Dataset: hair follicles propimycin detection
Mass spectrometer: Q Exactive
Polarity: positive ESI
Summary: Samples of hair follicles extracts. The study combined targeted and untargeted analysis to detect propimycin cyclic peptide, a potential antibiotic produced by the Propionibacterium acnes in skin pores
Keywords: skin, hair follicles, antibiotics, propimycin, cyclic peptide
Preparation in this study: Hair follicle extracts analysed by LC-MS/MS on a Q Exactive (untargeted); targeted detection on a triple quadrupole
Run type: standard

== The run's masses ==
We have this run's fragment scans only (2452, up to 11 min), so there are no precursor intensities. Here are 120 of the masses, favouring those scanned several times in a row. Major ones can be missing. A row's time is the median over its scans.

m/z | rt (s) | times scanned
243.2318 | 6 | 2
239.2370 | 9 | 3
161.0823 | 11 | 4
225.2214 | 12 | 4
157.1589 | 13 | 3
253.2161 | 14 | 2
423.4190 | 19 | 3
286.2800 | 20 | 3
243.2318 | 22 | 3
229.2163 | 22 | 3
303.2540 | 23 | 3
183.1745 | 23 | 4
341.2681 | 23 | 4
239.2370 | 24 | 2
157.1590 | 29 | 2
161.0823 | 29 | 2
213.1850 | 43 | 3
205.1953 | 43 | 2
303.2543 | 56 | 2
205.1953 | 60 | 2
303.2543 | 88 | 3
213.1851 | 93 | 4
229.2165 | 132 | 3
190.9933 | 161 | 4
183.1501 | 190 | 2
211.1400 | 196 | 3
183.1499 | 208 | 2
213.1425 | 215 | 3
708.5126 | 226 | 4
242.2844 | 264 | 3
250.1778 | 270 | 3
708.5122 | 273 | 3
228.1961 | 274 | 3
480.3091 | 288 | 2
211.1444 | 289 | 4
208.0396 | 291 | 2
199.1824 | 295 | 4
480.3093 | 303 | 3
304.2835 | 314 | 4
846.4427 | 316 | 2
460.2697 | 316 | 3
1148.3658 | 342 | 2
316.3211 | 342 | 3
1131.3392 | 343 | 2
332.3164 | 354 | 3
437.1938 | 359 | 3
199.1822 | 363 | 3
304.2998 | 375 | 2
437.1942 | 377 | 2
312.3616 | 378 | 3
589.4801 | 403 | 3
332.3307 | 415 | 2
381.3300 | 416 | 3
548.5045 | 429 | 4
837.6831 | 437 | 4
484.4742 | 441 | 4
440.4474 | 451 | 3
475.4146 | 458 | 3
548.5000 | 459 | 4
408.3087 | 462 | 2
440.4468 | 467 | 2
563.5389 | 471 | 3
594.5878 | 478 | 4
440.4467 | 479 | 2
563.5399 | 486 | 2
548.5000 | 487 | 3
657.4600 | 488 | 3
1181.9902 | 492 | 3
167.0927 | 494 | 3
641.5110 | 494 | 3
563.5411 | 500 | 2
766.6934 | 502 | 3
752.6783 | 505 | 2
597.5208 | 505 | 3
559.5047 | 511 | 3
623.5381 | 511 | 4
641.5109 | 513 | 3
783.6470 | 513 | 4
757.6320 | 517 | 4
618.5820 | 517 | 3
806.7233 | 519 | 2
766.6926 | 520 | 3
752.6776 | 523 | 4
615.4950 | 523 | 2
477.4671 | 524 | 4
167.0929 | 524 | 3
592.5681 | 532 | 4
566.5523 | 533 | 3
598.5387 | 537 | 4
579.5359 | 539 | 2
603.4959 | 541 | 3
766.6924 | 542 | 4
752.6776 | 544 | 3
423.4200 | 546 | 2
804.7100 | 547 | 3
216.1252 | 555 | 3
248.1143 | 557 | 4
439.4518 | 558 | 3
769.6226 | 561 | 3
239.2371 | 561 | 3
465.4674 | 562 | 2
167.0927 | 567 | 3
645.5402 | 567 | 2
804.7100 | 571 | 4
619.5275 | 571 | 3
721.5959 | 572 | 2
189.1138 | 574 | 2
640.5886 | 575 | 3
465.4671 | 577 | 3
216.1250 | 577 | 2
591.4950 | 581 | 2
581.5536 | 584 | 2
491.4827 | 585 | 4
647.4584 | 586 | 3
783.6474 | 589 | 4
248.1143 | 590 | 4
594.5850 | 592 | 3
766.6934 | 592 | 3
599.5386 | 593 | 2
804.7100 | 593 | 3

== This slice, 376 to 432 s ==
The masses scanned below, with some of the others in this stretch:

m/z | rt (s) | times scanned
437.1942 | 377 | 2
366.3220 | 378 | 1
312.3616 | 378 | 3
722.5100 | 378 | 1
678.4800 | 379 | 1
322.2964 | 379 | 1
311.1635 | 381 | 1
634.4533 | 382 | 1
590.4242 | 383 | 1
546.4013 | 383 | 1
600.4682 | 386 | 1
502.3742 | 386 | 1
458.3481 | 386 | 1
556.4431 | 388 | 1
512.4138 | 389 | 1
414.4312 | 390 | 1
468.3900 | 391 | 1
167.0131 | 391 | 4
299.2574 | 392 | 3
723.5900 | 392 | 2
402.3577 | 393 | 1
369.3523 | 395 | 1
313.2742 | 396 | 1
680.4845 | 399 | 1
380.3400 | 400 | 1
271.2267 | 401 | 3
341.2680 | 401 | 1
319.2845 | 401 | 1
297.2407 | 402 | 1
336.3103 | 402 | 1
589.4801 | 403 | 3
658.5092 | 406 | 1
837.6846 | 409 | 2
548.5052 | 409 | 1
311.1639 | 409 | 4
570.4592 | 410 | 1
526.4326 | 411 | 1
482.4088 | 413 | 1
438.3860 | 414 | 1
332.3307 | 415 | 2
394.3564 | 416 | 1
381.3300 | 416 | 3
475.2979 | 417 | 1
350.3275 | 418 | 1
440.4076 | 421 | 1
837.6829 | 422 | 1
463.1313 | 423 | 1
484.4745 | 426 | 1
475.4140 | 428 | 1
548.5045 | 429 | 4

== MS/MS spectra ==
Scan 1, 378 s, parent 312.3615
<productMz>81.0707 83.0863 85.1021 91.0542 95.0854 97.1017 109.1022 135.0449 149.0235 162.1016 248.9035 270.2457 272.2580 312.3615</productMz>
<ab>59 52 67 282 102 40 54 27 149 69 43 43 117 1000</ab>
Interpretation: Small ions: 97.1017 C7H13+, 95.0854 C7H11+, 91.0542 C7H7+, 83.0863 C6H11+, 81.0707 C6H9+. No formula scored well. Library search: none.

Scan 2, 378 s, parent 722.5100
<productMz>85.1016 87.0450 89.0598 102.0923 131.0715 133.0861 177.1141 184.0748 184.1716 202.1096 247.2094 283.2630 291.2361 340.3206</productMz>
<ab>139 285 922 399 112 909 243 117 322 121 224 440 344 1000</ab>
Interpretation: Small ions: 133.0861 C6H13O3+, 89.0598 C4H9O2+, 85.1016 C6H13+. No formula scored well. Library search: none.

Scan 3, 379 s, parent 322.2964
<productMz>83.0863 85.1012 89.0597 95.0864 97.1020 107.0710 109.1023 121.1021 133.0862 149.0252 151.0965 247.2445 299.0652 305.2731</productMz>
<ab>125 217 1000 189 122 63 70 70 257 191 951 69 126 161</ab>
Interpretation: Tentatively 2-[2-(2-undecoxyethoxy)ethoxy]ethanol, CCCCCCCCCCCOCCOCCOCCO or a related isomer (C17H36O4, [M+NH4]+). (p = 0.65). Likely class: Organooxygen compounds.
Fragment ions: 83.0863: C6H11+ | 85.1012: C6H13+ | 95.0864: C7H11+ | 97.1020: C7H13+ | 107.0710: C4H11O3+ | 151.0965: C6H15O4+

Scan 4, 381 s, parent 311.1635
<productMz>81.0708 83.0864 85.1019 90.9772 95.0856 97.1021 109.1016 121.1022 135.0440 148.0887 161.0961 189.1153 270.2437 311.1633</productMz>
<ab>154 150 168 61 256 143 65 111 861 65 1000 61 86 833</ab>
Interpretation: Likely Avobenzone, COc1ccc(C(=O)CC(=O)c2ccc(C(C)(C)C)cc2)cc1 or a close isomer (C20H22O3, [M+H]+). (p = 0.84).
Possible structures for C20H22O3 [M+H]+ (probability): 0.48 Avobenzone, COc1ccc(C(=O)CC(=O)c2ccc(C(C)(C)C)cc2)cc1 | 0.52 other
Fragment ions: 81.0708: C6H9+ | 83.0864: C6H11+ | 85.1019: C6H13+ | 95.0856: C7H11+ | 97.1021: C7H13+ | 109.1016: C8H13+ | 135.0440: C8H7O2+ | 161.0961: C11H13O+ | 311.1633: precursor

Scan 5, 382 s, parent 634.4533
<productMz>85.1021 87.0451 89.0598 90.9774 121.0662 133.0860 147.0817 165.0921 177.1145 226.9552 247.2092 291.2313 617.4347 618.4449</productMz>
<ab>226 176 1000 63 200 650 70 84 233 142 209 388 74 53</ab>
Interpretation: Composition C33H64NO10+; not identified further. This scan alone may not settle the call. (p = 0.98).
Fragment ions: 85.1021: C6H13+ | 87.0451: C4H7O2+ | 89.0598: C4H9O2+ | 133.0860: C6H13O3+ | 165.0921: C10H13O2+ | 177.1145: C11H15NO+• | 291.2313: C19H31O2+

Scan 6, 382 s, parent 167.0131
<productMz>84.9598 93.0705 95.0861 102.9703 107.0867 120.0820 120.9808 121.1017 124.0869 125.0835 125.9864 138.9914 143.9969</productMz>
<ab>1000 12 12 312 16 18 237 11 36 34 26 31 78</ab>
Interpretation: Likely inorganic or metal-containing ion. (p = 0.80)

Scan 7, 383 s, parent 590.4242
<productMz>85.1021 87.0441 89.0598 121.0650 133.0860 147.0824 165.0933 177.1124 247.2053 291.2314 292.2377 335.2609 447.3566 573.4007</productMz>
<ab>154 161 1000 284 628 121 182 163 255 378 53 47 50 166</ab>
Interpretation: Tentatively CCCCCCCCCc1ccc(OCCOCCOCCOCCOCCOCCOCCOCCO)cc1 or a related isomer (C31H56O9, [M+NH4]+). (p = 0.52).
Possible structures for C31H56O9 [M+NH4]+ (probability): 0.30 CCCCCCCCCc1ccc(OCCOCCOCCOCCOCCOCCOCCOCCO)cc1 | 0.20 CCCCCCC(C)(C)c1ccc(OCCOCCOCCOCCOCCOCCOCCOCCO)cc1 | 0.50 other
Fragment ions: 85.1021: C6H13+ | 87.0441: C4H7O2+ | 121.0650: C8H9O+ | 247.2053: C17H27O+ | 291.2314: C19H31O2+ | 573.4007: C31H57O9+ (loss of NH3)

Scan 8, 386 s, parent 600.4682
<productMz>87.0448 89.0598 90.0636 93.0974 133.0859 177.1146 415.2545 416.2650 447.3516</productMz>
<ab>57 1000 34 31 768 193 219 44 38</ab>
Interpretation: Likely Polidocanol, CCCCCCCCCCCCOCCOCCOCCOCCOCCOCCOCCOCCOCCO or a close isomer (C30H62O10, [M+NH4]+). (p = 0.85). Likely class: Organooxygen compounds.
Fragment ions: 87.0448: C4H7O2+ | 89.0598: C4H9O2+ | 133.0859: C6H13O3+ | 177.1146: C11H15NO+• | 415.2545: C18H39O10+

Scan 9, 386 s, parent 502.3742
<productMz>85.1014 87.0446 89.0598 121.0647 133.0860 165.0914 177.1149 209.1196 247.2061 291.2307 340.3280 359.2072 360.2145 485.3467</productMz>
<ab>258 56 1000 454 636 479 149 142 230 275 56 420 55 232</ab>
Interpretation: Likely formula C27H48O7 ([M+NH4]+, ion C27H52NO7+). (p = 0.98).
Possible structures for C27H48O7 [M+NH4]+ (probability): 0.21 CCCCCCC(C)(C)c1ccc(OCCOCCOCCOCCOCCOCCO)cc1 | 0.14 CCCCCCCCCc1ccc(OCCOCCOCCOCCOCCOCCO)cc1 | 0.65 other
Fragment ions: 85.1014: C6H13+ | 87.0446: C4H7O2+ | 121.0647: C8H9O+ | 165.0914: C10H13O2+ | 209.1196: C15H15N+• | 247.2061: C17H27O+ | 359.2072: C18H31O7+ | 485.3467: C27H49O7+ (loss of NH3)

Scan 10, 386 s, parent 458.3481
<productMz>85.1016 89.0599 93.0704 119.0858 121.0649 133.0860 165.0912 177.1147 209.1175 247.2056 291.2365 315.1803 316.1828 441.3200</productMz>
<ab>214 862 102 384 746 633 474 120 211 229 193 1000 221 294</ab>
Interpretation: Likely formula C25H44O6 ([M+NH4]+, ion C25H48NO6+). (p = 0.98).
Possible structures for C25H44O6 [M+NH4]+ (probability): 0.28 CCCCCCC(C)(C)c1ccc(OCCOCCOCCOCCOCCO)cc1 | 0.14 CCCCCCCCCc1ccc(OCCOCCOCCOCCOCCO)cc1 | 0.58 other
Fragment ions: 85.1016: C6H13+ | 93.0704: C7H9+ | 119.0858: C9H11+ | 121.0649: C8H9O+ | 165.0912: C10H13O2+ | 209.1175: C12H17O3+ | 247.2056: C17H27O+ | 315.1803: C16H27O6+ | 441.3200: C25H45O6+ (loss of NH3)

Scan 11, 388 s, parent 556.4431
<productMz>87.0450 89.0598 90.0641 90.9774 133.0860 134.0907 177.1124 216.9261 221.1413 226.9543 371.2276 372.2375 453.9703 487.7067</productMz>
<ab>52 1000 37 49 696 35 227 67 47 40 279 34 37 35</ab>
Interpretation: Likely Octaethylene glycol monododecyl ether, CCCCCCCCCCCCOCCOCCOCCOCCOCCOCCOCCOCCO or a close isomer (C28H58O9, [M+NH4]+). (p = 0.73).
Fragment ions: 87.0450: C4H7O2+ | 89.0598: C4H9O2+ | 133.0860: C6H13O3+ | 177.1124: C8H17O4+ | 371.2276: C16H35O9+

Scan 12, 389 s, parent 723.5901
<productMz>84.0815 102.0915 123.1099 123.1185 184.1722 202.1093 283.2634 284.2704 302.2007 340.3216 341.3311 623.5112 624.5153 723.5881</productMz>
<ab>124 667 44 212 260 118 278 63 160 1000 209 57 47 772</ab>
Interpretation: Likely formula C42H78N2O7 ([M+H]+, ion C42H79N2O7+). (p = 0.74).
Possible structures for C42H78N2O7 [M+H]+ (probability): 0.19 CCCCCCCCCCCCCCCC(=O)OCCN1C(C)(C)CC(OC(=O)CCC(=O)OC2CC(C)(C)N(CCO)C(C)(C)C2)CC1(C)C (in silico) | 0.81 other
Fragment ions: 84.0815: C5H10N+ | 102.0915: C5H12NO+ | 202.1093: C12H14N2O+• | 283.2634: C18H35O2+ | 340.3216: C21H42NO2+ | 723.5881: precursor

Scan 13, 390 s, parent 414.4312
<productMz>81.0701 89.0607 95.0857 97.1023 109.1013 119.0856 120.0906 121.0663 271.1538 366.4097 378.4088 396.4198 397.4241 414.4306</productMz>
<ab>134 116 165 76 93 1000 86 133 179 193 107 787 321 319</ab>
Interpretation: Likely formula C26H55NO2 ([M+H]+, ion C26H56NO2+).

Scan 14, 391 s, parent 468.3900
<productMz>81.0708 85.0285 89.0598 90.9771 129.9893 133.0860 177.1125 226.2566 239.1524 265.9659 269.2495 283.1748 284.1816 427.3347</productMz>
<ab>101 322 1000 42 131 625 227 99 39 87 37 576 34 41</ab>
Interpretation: Likely formula C24H50O7 ([M+NH4]+, ion C24H54NO7+). (p = 0.78).
Possible structures for C24H50O7 [M+NH4]+ (probability): 0.19 Hexaethylene glycol monododecyl ether, CCCCCCCCCCCCOCCOCCOCCOCCOCCOCCO | 0.06 CCCCCCCCCCC(C)OCCOCCOCCOCCOCCOCCO (in silico) | 0.06 CCCCCCCC(CCCC)OCCOCCOCCOCCOCCOCCO | 0.03 CCCCCCCCCC(CC)OCCOCCOCCOCCOCCOCCO (in silico) | 0.66 other
Fragment ions: 81.0708: C6H9+ | 85.0285: C4H5O2+ | 283.1748: C12H27O7+

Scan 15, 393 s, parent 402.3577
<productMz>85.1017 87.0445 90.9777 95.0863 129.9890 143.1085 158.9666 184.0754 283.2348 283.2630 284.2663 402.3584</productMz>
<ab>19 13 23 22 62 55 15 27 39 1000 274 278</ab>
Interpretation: Tentatively 2-hexadecanoyloxyethyl-bis(2-hydroxyethyl)-methylazanium, CCCCCCCCCCCCCCCC(=O)OCC[N+](C)(CCO)CCO or a related isomer (C23H48NO4, [M]+). (p = 0.69).
Fragment ions: 283.2630: C18H35O2+ | 402.3584: precursor

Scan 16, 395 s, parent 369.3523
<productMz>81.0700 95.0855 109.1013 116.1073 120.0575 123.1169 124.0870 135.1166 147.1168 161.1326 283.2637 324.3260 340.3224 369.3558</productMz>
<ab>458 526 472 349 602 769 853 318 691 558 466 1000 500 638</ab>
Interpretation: Small ions: 161.1326 C12H17+, 147.1168 C11H15+, 124.0870 C6H10N3+, 116.1073 C6H14NO+, 109.1013 C8H13+, 95.0855 C7H11+, 81.0700 C6H9+. No formula scored well. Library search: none.

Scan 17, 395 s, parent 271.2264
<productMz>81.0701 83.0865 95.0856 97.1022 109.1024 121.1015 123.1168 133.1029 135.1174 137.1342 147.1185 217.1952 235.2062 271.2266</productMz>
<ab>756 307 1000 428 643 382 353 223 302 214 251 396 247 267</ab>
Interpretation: Ion formula probably C16H31O3+. This ion alone may not settle the call. (p = 0.74).
Fragment ions: 81.0701: C6H9+ | 83.0865: C6H11+ | 95.0856: C7H11+ | 97.1022: C7H13+ | 217.1952: C16H25+ (loss of 3 H2O) | 235.2062: C16H27O+ (loss of 2 H2O) | 271.2266: precursor

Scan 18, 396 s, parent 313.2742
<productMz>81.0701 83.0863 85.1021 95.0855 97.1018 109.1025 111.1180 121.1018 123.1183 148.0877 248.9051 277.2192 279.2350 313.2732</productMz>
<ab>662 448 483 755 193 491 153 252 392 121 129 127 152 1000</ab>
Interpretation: A weak lead: MG 16:0, C19H38O4, [M+H-H2O]+. (p = 0.52).
Fragment ions: 81.0701: C6H9+ | 83.0863: C6H11+ | 85.1021: C6H13+ | 95.0855: C7H11+ | 97.1018: C7H13+ | 313.2732: precursor

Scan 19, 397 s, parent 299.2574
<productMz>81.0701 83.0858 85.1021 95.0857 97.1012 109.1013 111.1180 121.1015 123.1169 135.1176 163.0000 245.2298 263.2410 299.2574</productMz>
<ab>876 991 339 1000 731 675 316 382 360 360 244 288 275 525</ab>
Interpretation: Likely formula C18H34O3 ([M+H]+, ion C18H35O3+). (p = 0.79).
Possible structures for C18H34O3 [M+H]+ (probability): 0.30 FA 18:1+1O, CCCCCCCCC1OC1CCCCCCCC(=O)O | 0.05 10-Oxooctadecanoic acid, CCCCCCCCC(=O)CCCCCCCCC(=O)O | 0.04 12-Oxooctadecanoic acid, CCCCCCC(=O)CCCCCCCCCCC(=O)O | 0.61 other
Fragment ions: 81.0701: C6H9+ | 83.0858: C6H11+ | 85.1021: C6H13+ | 95.0857: C7H11+ | 97.1012: C7H13+ | 109.1013: C8H13+ | 299.2574: precursor

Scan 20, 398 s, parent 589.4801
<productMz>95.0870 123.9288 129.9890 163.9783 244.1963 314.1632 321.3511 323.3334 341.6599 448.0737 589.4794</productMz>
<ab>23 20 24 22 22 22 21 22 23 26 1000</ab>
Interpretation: Ion formula probably C35H66NaO5+. This ion alone may not settle the call.

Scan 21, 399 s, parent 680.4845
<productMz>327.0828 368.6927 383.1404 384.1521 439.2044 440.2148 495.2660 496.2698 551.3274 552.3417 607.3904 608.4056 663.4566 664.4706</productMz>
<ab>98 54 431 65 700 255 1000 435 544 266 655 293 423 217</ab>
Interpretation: [M+NH4]+ of C42H63O4P, probably Tris(2,4-di-tert-butylphenyl)phosphate, CC(C)(C)c1ccc(OP(=O)(Oc2ccc(C(C)(C)C)cc2C(C)(C)C)Oc2ccc(C(C)(C)C)cc2C(C)(C)C)c(C(C)(C)C)c1. (p = 0.84).
Possible structures for C42H63O4P [M+NH4]+ (probability): 0.84 Tris(2,4-di-tert-butylphenyl)phosphate, CC(C)(C)c1ccc(OP(=O)(Oc2ccc(C(C)(C)C)cc2C(C)(C)C)Oc2ccc(C(C)(C)C)cc2C(C)(C)C)c(C(C)(C)C)c1 | 0.16 other
Fragment ions: 383.1404: C22H24O4P+ | 439.2044: C26H32O4P+ | 495.2660: C30H40O4P+ | 551.3274: C34H48O4P+ | 607.3904: C38H56O4P+ (loss of C4H11N) | 663.4566: C42H64O4P+ (loss of NH3)

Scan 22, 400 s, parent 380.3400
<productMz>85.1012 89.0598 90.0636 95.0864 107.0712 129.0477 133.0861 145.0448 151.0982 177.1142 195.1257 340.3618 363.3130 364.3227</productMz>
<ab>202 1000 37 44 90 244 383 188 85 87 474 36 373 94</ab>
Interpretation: Mass differences fit NH3 to 363.3130. Small ions: 151.0982 C7H11N4+, 133.0861 C6H13O3+, 89.0598 C4H9O2+, 85.1012 C6H13+. No formula scored well. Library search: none.

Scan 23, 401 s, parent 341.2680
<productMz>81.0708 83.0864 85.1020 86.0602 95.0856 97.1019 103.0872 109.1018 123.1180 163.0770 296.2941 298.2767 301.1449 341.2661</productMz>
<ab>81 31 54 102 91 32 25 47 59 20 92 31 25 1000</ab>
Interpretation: Small ions: 109.1018 C8H13+, 103.0872 C4H11N2O+, 97.1019 C7H13+, 95.0856 C7H11+, 86.0602 C4H8NO+, 85.1020 C6H13+. No formula scored well. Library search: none.

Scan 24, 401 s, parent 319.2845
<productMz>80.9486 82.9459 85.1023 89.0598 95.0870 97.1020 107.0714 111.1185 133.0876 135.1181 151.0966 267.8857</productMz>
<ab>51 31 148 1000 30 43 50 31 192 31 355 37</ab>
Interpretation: Tentatively Triethylene Glycol Monododecyl Ether, CCCCCCCCCCCCOCCOCCOCCO or a related isomer (C18H38O4, [M+H]+). This ion alone may not settle the call. (p = 0.56).
Fragment ions: 97.1020: C7H13+ | 151.0966: C6H15O4+

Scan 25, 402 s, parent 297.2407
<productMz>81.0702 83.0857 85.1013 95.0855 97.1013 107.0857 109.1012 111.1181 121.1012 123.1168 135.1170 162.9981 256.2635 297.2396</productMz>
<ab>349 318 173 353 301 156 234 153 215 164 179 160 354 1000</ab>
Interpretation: Ion formula probably C16H34NaO3+. (p = 0.54).
Fragment ions: 81.0702: C6H9+ | 83.0857: C6H11+ | 85.1013: C6H13+ | 95.0855: C7H11+ | 97.1013: C7H13+ | 107.0857: C8H11+ | 109.1012: C8H13+ | 297.2396: precursor

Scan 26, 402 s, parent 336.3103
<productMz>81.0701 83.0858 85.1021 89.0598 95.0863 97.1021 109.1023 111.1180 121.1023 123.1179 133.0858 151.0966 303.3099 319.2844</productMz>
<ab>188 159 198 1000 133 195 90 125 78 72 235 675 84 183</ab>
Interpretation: Comes out with scan 24, and the two masses fit one molecule, C18H38O4, as [M+H]+ there and [M+NH4]+ here. Likely Triethylene Glycol Monododecyl Ether, CCCCCCCCCCCCOCCOCCOCCO or a close isomer (C18H38O4, [M+NH4]+). (p = 0.76).
Fragment ions: 81.0701: C6H9+ | 83.0858: C6H11+ | 85.1021: C6H13+ | 95.0863: C7H11+ | 97.1021: C7H13+ | 109.1023: C8H13+ | 151.0966: C6H15O4+ | 319.2844: C18H39O4+ (loss of NH3)

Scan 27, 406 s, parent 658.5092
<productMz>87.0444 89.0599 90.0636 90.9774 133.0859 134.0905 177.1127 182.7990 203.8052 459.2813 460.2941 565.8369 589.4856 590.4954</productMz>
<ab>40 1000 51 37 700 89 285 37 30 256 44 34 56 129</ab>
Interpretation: Likely formula C33H68O11 ([M+NH4]+, ion C33H72NO11+). (p = 0.77).
Possible structures for C33H68O11 [M+NH4]+ (probability): 0.23 C13-Alcohol-10-ethoxylate, CCCCCCCCCCCCCOCCOCCOCCOCCOCCOCCOCCOCCOCCOCCO | 0.20 CCCCCCCCCCCC(C)OCCOCCOCCOCCOCCOCCOCCOCCOCCOCCO | 0.05 CC(C)CCCCCCCCCCOCCOCCOCCOCCOCCOCCOCCOCCOCCOCCO | 0.52 other
Fragment ions: 87.0444: C4H7O2+ | 89.0599: C4H9O2+ | 133.0859: C6H13O3+ | 177.1127: C8H17O4+ | 459.2813: C20H43O11+

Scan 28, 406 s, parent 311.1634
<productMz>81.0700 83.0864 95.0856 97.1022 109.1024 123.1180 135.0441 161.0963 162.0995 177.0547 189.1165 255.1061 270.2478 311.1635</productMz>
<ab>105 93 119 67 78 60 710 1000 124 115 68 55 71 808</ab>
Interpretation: Likely Avobenzone, COc1ccc(C(=O)CC(=O)c2ccc(C(C)(C)C)cc2)cc1 or a close isomer (C20H22O3, [M+H]+). (p = 0.88). Likely class: Linear 1,3-diarylpropanoids.
Possible structures for C20H22O3 [M+H]+ (probability): 0.44 Avobenzone, COc1ccc(C(=O)CC(=O)c2ccc(C(C)(C)C)cc2)cc1 | 0.56 other
Fragment ions: 81.0700: C6H9+ | 83.0864: C6H11+ | 95.0856: C7H11+ | 97.1022: C7H13+ | 135.0441: C8H7O2+ | 161.0963: C11H13O+ | 177.0547: C10H9O3+ | 311.1635: precursor

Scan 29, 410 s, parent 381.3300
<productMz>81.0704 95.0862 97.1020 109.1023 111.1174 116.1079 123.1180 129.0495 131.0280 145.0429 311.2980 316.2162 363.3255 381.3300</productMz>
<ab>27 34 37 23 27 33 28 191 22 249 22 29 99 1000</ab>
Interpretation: Small ions: 111.1174 C8H15+, 97.1020 C7H13+, 95.0862 C7H11+, 81.0704 C6H9+. No formula scored well. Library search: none.

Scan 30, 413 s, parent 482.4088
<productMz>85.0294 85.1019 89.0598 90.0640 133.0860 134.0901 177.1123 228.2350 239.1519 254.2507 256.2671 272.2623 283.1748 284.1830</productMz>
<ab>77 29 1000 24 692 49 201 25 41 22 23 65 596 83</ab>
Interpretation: Small ions: 133.0860 C6H13O3+, 89.0598 C4H9O2+. No formula scored well. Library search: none.

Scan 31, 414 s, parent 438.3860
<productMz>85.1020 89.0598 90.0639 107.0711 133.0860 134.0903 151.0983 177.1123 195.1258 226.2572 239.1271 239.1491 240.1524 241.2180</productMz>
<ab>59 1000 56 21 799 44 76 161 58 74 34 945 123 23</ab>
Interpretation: Small ions: 133.0860 C6H13O3+, 89.0598 C4H9O2+, 85.1020 C6H13+. No formula scored well. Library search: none.

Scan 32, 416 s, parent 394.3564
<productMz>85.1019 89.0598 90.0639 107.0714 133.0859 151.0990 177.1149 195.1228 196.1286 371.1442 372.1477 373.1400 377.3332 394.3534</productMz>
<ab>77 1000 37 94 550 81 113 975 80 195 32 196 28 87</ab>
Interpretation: Small ions: 133.0859 C6H13O3+, 89.0598 C4H9O2+, 85.1019 C6H13+. No formula scored well. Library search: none.

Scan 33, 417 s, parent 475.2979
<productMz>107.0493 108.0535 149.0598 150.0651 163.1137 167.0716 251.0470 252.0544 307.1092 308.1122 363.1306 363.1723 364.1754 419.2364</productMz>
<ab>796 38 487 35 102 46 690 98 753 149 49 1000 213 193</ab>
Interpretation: Likely formula C28H43O4P ([M+H]+, ion C28H44O4P+). (p = 0.86).
Fragment ions: 107.0493: C7H7O+ | 251.0470: C12H12O4P+ | 307.1092: C16H20O4P+ | 363.1723: C20H28O4P+ | 419.2364: C24H36O4P+ (loss of C4H8)

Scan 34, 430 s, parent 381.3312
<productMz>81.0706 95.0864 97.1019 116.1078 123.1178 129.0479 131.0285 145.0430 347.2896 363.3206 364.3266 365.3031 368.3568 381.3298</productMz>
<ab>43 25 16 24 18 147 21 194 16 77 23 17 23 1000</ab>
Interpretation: Mass differences fit H2O to 363.3206. Small ions: 116.1078 C6H14NO+, 97.1019 C7H13+, 95.0864 C7H11+, 81.0706 C6H9+. No formula scored well. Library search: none.

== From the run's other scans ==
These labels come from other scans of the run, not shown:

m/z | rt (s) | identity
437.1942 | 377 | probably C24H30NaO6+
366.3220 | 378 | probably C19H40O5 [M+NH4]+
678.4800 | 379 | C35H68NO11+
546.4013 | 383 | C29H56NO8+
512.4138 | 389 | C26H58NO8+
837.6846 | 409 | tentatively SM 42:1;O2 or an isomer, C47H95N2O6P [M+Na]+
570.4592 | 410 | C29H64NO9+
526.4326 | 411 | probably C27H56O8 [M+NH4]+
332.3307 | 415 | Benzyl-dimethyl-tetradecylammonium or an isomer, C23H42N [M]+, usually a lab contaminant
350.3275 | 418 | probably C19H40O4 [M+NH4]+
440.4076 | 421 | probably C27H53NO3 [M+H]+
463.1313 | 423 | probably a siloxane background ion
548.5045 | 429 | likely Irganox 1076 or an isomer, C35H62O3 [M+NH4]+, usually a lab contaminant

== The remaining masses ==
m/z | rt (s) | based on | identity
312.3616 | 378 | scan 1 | not assigned
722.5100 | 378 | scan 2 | not assigned
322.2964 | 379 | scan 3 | tentatively 2-[2-(2-undecoxyethoxy)ethoxy]ethanol or an isomer, C17H36O4 [M+NH4]+, usually a lab contaminant
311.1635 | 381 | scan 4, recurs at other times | likely Avobenzone or an isomer, C20H22O3 [M+H]+ (perhaps background, or a peak's tail)
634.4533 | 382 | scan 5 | probably C33H64NO10+
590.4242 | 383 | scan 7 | tentatively CCCCCCCCCc1ccc(OCCOCCOCCOCCOCCOCCOCCOCCO)cc1 or an isomer, C31H56O9 [M+NH4]+, usually a lab contaminant
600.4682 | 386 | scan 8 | likely Polidocanol or an isomer, C30H62O10 [M+NH4]+, usually a lab contaminant
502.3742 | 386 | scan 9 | probably C27H48O7 [M+NH4]+
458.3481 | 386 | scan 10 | probably C25H44O6 [M+NH4]+
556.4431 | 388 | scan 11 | likely Octaethylene glycol monododecyl ether or an isomer, C28H58O9 [M+NH4]+, usually a lab contaminant
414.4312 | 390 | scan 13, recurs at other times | probably C26H55NO2 [M+H]+ (perhaps background, or a peak's tail)
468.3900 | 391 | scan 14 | probably C24H50O7 [M+NH4]+
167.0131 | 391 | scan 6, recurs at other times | probably an inorganic or metal-containing ion (perhaps background, or a peak's tail)
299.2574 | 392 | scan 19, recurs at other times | probably C18H34O3 [M+H]+ (perhaps background, or a peak's tail)
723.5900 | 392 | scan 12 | probably C42H78N2O7 [M+H]+
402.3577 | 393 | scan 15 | tentatively 2-hexadecanoyloxyethyl-bis(2-hydroxyethyl)-methylazanium or an isomer, C23H48NO4 [M]+, usually a lab contaminant
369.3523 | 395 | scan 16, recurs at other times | not assigned (perhaps background, or a peak's tail)
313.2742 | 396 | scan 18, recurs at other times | tentatively MG 16:0, C19H38O4 [M+H-H2O]+ (perhaps background, or a peak's tail)
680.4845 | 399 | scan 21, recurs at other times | likely Tris(2,4-di-tert-butylphenyl)phosphate, C42H63O4P [M+NH4]+, usually a lab contaminant (perhaps background, or a peak's tail)
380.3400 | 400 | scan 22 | not assigned
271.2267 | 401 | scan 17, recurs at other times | tentatively C16H31O3+ (perhaps background, or a peak's tail)
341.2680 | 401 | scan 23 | not assigned
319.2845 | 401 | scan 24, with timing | probably [M+H]+ of the molecule that gives 336.3103 (likely Triethylene Glycol Monododecyl Ether or an isomer), usually a lab contaminant
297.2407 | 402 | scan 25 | tentatively C16H34NaO3+
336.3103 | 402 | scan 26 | likely Triethylene Glycol Monododecyl Ether or an isomer, C18H38O4 [M+NH4]+, usually a lab contaminant
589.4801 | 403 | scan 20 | tentatively C35H66NaO5+
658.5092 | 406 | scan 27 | probably C33H68O11 [M+NH4]+
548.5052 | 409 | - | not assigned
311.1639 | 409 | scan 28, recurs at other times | likely Avobenzone or an isomer, C20H22O3 [M+H]+ (perhaps background, or a peak's tail)
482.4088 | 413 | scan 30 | not assigned
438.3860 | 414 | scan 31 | not assigned
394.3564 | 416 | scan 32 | not assigned
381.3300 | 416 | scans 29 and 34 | not assigned
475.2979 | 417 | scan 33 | probably C28H43O4P [M+H]+
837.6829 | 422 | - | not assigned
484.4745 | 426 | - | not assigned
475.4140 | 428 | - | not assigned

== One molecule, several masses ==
- At 402 s, 2 masses probably come from one molecule, likely Triethylene Glycol Monododecyl Ether or an isomer (C18H38O4), usually a lab contaminant: 336.3103 [M+NH4]+ and 319.2845 [M+H]+.